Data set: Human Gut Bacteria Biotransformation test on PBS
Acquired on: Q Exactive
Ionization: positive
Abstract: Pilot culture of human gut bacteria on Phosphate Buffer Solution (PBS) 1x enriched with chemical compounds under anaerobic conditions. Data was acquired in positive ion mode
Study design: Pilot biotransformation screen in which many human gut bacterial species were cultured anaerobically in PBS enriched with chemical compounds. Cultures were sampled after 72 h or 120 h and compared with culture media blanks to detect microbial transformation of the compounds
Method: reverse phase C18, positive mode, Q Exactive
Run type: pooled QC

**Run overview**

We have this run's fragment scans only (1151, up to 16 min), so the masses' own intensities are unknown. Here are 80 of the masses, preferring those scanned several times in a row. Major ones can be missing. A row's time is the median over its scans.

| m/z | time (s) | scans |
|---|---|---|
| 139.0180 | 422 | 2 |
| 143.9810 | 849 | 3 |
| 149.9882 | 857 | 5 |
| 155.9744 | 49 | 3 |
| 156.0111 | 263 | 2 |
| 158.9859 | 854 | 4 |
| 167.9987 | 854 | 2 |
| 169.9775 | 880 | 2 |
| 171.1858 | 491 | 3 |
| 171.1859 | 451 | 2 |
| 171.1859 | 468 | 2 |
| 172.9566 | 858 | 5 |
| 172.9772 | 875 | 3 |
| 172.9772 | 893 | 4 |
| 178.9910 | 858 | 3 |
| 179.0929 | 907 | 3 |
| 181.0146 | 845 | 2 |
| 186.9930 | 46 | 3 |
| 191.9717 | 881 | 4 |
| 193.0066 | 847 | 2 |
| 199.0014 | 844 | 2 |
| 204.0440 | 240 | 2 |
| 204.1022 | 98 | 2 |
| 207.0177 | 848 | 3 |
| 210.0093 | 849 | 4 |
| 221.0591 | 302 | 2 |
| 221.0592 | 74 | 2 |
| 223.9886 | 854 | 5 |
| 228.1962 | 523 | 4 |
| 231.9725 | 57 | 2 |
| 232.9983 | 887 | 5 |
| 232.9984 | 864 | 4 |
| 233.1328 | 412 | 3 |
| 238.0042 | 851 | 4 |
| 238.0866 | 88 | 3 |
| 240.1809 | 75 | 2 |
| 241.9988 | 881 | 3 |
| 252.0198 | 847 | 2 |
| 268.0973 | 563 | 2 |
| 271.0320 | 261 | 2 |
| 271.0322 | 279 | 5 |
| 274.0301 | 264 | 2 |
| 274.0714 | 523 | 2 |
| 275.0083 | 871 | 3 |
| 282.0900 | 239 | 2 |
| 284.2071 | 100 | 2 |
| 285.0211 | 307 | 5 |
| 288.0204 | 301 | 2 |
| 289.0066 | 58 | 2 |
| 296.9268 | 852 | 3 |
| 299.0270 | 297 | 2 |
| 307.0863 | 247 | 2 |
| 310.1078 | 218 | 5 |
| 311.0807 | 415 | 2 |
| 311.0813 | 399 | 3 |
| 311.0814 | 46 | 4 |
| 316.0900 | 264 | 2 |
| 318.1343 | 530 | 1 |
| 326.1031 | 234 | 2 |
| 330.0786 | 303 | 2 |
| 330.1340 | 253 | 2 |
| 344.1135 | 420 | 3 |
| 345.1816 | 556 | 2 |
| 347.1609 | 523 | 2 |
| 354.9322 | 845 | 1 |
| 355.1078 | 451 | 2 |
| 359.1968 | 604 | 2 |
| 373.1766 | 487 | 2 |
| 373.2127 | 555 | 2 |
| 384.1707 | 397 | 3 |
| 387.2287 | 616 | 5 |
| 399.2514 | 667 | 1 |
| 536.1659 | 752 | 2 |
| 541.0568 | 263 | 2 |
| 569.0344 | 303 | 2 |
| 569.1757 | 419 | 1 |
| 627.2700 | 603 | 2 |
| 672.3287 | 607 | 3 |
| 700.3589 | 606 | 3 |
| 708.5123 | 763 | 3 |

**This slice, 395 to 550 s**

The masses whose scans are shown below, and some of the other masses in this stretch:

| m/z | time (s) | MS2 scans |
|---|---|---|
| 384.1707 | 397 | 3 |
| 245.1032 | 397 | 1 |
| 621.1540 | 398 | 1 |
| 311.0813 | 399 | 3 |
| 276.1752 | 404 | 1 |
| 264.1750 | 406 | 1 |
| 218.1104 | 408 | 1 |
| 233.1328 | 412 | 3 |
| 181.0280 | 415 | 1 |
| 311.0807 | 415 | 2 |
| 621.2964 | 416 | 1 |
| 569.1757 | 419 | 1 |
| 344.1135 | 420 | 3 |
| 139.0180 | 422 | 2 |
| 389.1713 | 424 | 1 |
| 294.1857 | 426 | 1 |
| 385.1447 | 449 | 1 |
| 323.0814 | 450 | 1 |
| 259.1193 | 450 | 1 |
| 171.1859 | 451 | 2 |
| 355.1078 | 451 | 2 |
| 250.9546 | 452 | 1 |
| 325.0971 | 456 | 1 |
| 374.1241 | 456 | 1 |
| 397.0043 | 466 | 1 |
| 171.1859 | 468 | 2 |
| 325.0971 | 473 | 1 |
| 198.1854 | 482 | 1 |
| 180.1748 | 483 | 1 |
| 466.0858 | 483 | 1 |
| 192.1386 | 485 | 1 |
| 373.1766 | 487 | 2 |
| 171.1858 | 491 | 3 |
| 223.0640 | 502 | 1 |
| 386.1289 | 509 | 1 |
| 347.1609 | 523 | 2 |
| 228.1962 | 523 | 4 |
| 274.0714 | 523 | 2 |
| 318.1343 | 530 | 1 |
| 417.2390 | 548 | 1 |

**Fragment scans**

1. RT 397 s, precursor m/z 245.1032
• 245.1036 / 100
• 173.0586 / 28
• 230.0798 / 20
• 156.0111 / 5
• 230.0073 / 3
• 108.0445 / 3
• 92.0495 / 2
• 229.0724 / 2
Formula candidates: C12H13N4O2+, score 0.20.

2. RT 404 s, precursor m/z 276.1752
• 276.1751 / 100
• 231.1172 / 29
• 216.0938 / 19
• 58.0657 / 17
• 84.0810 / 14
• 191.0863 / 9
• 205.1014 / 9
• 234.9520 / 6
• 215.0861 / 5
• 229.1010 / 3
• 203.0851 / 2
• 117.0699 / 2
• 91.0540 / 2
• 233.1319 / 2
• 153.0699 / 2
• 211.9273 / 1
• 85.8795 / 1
[M+H]+ of C20H21N, probably cyclobenzaprine, CN(C)CCC=C1c2ccccc2C=Cc2ccccc21. Confidence 0.75. Likely class: Dibenzocycloheptenes.
Ranked candidates for C20H21N [M+H]+:
  cyclobenzaprine, CN(C)CCC=C1c2ccccc2C=Cc2ccccc21 75%
  not listed 25%
Annotated peaks:
  m/z 276.1751 precursor
  m/z 233.1319 C18H17+ (loss of C2H5N)
  m/z 231.1172 C18H15+ (loss of C2H7N)
  m/z 216.0938 C17H12+•
  m/z 205.1014 C16H13+ (loss of C4H9N)
  m/z 203.0851 C16H11+ (loss of C4H11N)
  m/z 191.0863 C15H11+ (loss of C5H11N)
  m/z 153.0699 C12H9+ (loss of C8H13N)
  m/z 117.0699 C9H9+ (loss of C11H13N)
  m/z 91.0540 C7H7+ benzyl/tropylium
  m/z 84.0810 C5H10N+ (loss of C15H12)
  m/z 58.0657 C3H8N+ dimethyliminium

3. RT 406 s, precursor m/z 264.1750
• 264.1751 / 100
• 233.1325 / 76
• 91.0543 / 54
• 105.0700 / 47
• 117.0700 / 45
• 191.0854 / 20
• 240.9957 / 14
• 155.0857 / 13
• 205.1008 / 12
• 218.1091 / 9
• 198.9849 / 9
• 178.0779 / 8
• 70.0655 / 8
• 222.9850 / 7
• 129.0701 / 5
[M+H]+ of C19H21N, probably Nortriptyline, CNCCC=C1c2ccccc2CCc2ccccc21. Confidence 0.74.
Ranked candidates for C19H21N [M+H]+:
  Nortriptyline, CNCCC=C1c2ccccc2CCc2ccccc21 74%
  not listed 26%
Annotated peaks:
  m/z 264.1751 precursor
  m/z 233.1325 C18H17+ (loss of CH5N)
  m/z 218.1091 C17H14+•
  m/z 205.1008 C16H13+ (loss of C3H9N)
  m/z 191.0854 C15H11+ (loss of C4H11N)
  m/z 178.0779 C14H10+•
  m/z 155.0857 C12H11+ (loss of C7H11N)
  m/z 129.0701 C10H9+ (loss of C9H13N)
  m/z 117.0700 C9H9+ (loss of C10H13N)
  m/z 105.0700 C8H9+ (loss of C11H13N)
  m/z 91.0543 C7H7+ benzyl/tropylium
  m/z 70.0655 C4H8N+ (loss of C15H14)

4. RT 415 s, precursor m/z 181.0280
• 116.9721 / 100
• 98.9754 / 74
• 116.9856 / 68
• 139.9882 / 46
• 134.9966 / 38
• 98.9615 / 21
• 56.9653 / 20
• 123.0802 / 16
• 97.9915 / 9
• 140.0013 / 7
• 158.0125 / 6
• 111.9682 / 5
Reads as inorganic or metal-containing ion. Confidence 0.80.

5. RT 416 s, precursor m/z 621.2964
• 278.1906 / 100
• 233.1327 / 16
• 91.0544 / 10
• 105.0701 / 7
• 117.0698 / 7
No confident match or formula.

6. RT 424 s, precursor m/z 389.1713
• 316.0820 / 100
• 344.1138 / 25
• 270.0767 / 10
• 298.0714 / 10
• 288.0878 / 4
Ion formula probably C20H25N2O6+. Confidence 0.55.
Annotated peaks:
  m/z 344.1138 C18H18NO6+ (loss of C2H7N)
  m/z 316.0820 C16H14NO6+ (loss of C4H11N)
  m/z 288.0878 C15H14NO5+ (loss of C5H11NO)
  m/z 270.0767 C15H12NO4+ (loss of C5H13NO2)

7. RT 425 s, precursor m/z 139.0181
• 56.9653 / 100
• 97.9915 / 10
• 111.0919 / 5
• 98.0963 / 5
Probably not a sample metabolite as such: calcium adduct ion, CaC4H7N2O+. This scan alone may not settle the call. Confidence 0.90.

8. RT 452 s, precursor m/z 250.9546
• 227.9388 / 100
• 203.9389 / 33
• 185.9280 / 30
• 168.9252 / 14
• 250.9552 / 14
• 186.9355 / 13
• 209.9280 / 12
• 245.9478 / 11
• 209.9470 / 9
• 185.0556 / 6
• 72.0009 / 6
Reads as inorganic or metal-containing ion. Confidence 0.80.

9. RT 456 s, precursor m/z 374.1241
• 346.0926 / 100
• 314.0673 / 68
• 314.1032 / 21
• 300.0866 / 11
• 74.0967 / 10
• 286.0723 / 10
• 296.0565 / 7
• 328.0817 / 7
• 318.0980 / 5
Ion formula probably C19H20NO7+. Confidence 0.82.
Annotated peaks:
  m/z 346.0926 C17H16NO7+ (loss of C2H4)
  m/z 328.0817 C17H14NO6+ (loss of C2H6O)
  m/z 318.0980 C16H16NO6+ (loss of C3H4O)
  m/z 314.1032 C17H16NO5+ (loss of C2H4O2)
  m/z 300.0866 C16H14NO5+ (loss of C3H6O2)
  m/z 296.0565 C16H10NO5+
  m/z 286.0723 C15H12NO5+ (loss of C4H8O2)
  m/z 74.0967 C4H12N+

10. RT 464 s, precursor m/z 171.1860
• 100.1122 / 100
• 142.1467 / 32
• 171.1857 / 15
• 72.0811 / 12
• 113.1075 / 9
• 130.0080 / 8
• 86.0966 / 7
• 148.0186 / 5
Likely formula C10H22N2 ([M+H]+, ion C10H23N2+). Confidence 0.87.
Ranked candidates for C10H22N2 [M+H]+:
  N,N,N',N'-tetraethylethene-1,2-diamine, CCN(C=CN(CC)CC)CC 17%
  not listed 83%
Annotated peaks:
  m/z 171.1857 precursor
  m/z 113.1075 C6H13N2+ (loss of C4H10)
  m/z 100.1122 C6H14N+ (loss of C4H9N)
  m/z 86.0966 C5H12N+ (loss of C5H11N)
  m/z 72.0811 C4H10N+ (loss of C6H13N)

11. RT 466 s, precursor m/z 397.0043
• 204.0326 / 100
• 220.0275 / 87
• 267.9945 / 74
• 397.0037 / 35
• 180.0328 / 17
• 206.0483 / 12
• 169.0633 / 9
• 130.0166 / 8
Likely formula C14H10Cl2N6O2S ([M+H]+, ion C14H11Cl2N6O2S+). Confidence 0.77. Likely class: Benzene and substituted derivatives.
Annotated peaks:
  m/z 397.0037 precursor
  m/z 267.9945 C10H7ClN3O2S+ (loss of C4H4ClN3)
  m/z 220.0275 C10H7ClN3O+ (loss of C4H4ClN3OS)
  m/z 206.0483 C10H9ClN3+ (loss of C4H2ClN3O2S)
  m/z 180.0328 C8H7ClN3+
  m/z 130.0166 C4H5ClN3+

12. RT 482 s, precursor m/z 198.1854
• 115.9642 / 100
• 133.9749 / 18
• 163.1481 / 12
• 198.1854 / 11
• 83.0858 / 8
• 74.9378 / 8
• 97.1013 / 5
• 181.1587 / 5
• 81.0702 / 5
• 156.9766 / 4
Ion formula probably C12H24NO+. Some main peaks are unassigned, so the spectrum may be mixed.

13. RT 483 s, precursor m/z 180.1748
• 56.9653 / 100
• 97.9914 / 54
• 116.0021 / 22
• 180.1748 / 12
Ion formula probably C12H22N+. Possibly formed in the source. Some main peaks are unassigned, so the spectrum may be mixed.

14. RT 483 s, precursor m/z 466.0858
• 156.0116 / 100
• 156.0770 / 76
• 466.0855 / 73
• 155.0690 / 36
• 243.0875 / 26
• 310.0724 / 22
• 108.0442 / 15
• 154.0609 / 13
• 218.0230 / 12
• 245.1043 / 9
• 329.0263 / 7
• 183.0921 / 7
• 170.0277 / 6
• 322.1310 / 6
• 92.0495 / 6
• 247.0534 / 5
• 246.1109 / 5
Tentatively COc1cc(NS(=O)(=O)c2ccc(NS(=O)(=O)c3ccc(N)cc3)cc2)nc(OC)n1 (C18H19N5O6S2, [M+H]+). Confidence 0.63.
Ranked candidates for C18H19N5O6S2 [M+H]+:
  COc1cc(NS(=O)(=O)c2ccc(NS(=O)(=O)c3ccc(N)cc3)cc2)nc(OC)n1 63%
  COc1ncnc(NS(=O)(=O)c2ccc(NS(=O)(=O)c3ccc(N)cc3)cc2)c1OC 8%
  not listed 29%
Annotated peaks:
  m/z 466.0855 precursor
  m/z 329.0263 C12H13N2O5S2+ (loss of C6H7N3O)
  m/z 322.1310 C17H16N5O2+ (loss of CH4O4S2)
  m/z 310.0724 C12H14N4O4S+•
  m/z 245.1043 C12H13N4O2+
  m/z 170.0277 C7H8NO2S+
  m/z 156.0770 C6H10N3O2+
  m/z 156.0116 C6H6NO2S+
  m/z 155.0690 C6H9N3O2+•
  m/z 154.0609 C6H8N3O2+
  m/z 108.0442 C6H6NO+
  m/z 92.0495 C6H6N+

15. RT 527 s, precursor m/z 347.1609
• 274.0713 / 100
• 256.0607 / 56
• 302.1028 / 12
Neutral losses: C2H7N to 302.1028. Formula candidates: C18H23N2O5+, score 0.38.

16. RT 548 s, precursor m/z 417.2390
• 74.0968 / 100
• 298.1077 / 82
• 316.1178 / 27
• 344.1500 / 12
Formula candidates: C23H33N2O5+, score 0.34.

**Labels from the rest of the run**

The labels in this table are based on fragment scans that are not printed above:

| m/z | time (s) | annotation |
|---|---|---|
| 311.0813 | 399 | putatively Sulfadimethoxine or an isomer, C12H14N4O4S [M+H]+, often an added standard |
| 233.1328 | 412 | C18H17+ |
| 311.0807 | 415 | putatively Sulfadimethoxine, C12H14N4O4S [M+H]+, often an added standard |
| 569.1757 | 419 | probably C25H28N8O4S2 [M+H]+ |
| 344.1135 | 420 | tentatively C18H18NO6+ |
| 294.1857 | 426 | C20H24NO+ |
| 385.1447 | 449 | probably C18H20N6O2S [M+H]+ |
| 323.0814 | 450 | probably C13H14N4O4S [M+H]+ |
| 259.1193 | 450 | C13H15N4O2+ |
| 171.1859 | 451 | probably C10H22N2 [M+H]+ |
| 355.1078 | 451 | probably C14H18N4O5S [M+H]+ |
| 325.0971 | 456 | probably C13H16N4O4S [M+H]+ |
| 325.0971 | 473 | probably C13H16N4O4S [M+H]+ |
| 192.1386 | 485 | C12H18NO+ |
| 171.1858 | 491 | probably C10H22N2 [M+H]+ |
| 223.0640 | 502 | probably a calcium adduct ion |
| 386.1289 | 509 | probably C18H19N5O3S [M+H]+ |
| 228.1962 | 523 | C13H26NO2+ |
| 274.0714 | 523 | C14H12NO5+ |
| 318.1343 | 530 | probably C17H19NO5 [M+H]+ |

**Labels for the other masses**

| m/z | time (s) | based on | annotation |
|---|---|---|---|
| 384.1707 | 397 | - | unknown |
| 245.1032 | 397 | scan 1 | unknown |
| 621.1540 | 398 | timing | probably [2M+H]+ of the molecule that gives 311.0813 (putatively Sulfadimethoxine or an isomer), often an added standard |
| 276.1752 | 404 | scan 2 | likely cyclobenzaprine, C20H21N [M+H]+ |
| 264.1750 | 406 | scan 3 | likely Nortriptyline, C19H21N [M+H]+ |
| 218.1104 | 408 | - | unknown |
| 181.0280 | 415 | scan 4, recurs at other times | probably an inorganic or metal-containing ion (perhaps background, or a peak's tail) |
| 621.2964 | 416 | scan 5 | unknown |
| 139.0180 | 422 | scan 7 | probably a calcium adduct ion |
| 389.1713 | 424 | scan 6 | tentatively C20H25N2O6+ |
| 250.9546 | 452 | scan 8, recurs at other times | probably an inorganic or metal-containing ion (perhaps background, or a peak's tail) |
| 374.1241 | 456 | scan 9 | tentatively C19H20NO7+ |
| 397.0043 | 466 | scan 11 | probably C14H10Cl2N6O2S [M+H]+ |
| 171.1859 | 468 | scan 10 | probably C10H22N2 [M+H]+ |
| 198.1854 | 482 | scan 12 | tentatively C12H24NO+ (the spectrum may be mixed) |
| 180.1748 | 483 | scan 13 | tentatively C12H22N+ (the spectrum may be mixed) |
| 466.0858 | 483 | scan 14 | tentatively COc1cc(NS(=O)(=O)c2ccc(NS(=O)(=O)c3ccc(N)cc3)cc2)nc(OC)n1, C18H19N5O6S2 [M+H]+, often an added standard |
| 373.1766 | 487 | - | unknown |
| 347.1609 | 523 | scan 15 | unknown |
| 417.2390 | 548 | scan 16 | unknown |

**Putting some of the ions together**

- At 399 s, 2 masses probably come from one molecule, putatively Sulfadimethoxine or an isomer (C12H14N4O4S), often an added standard: 311.0813 [M+H]+ and 621.1540 [2M+H]+.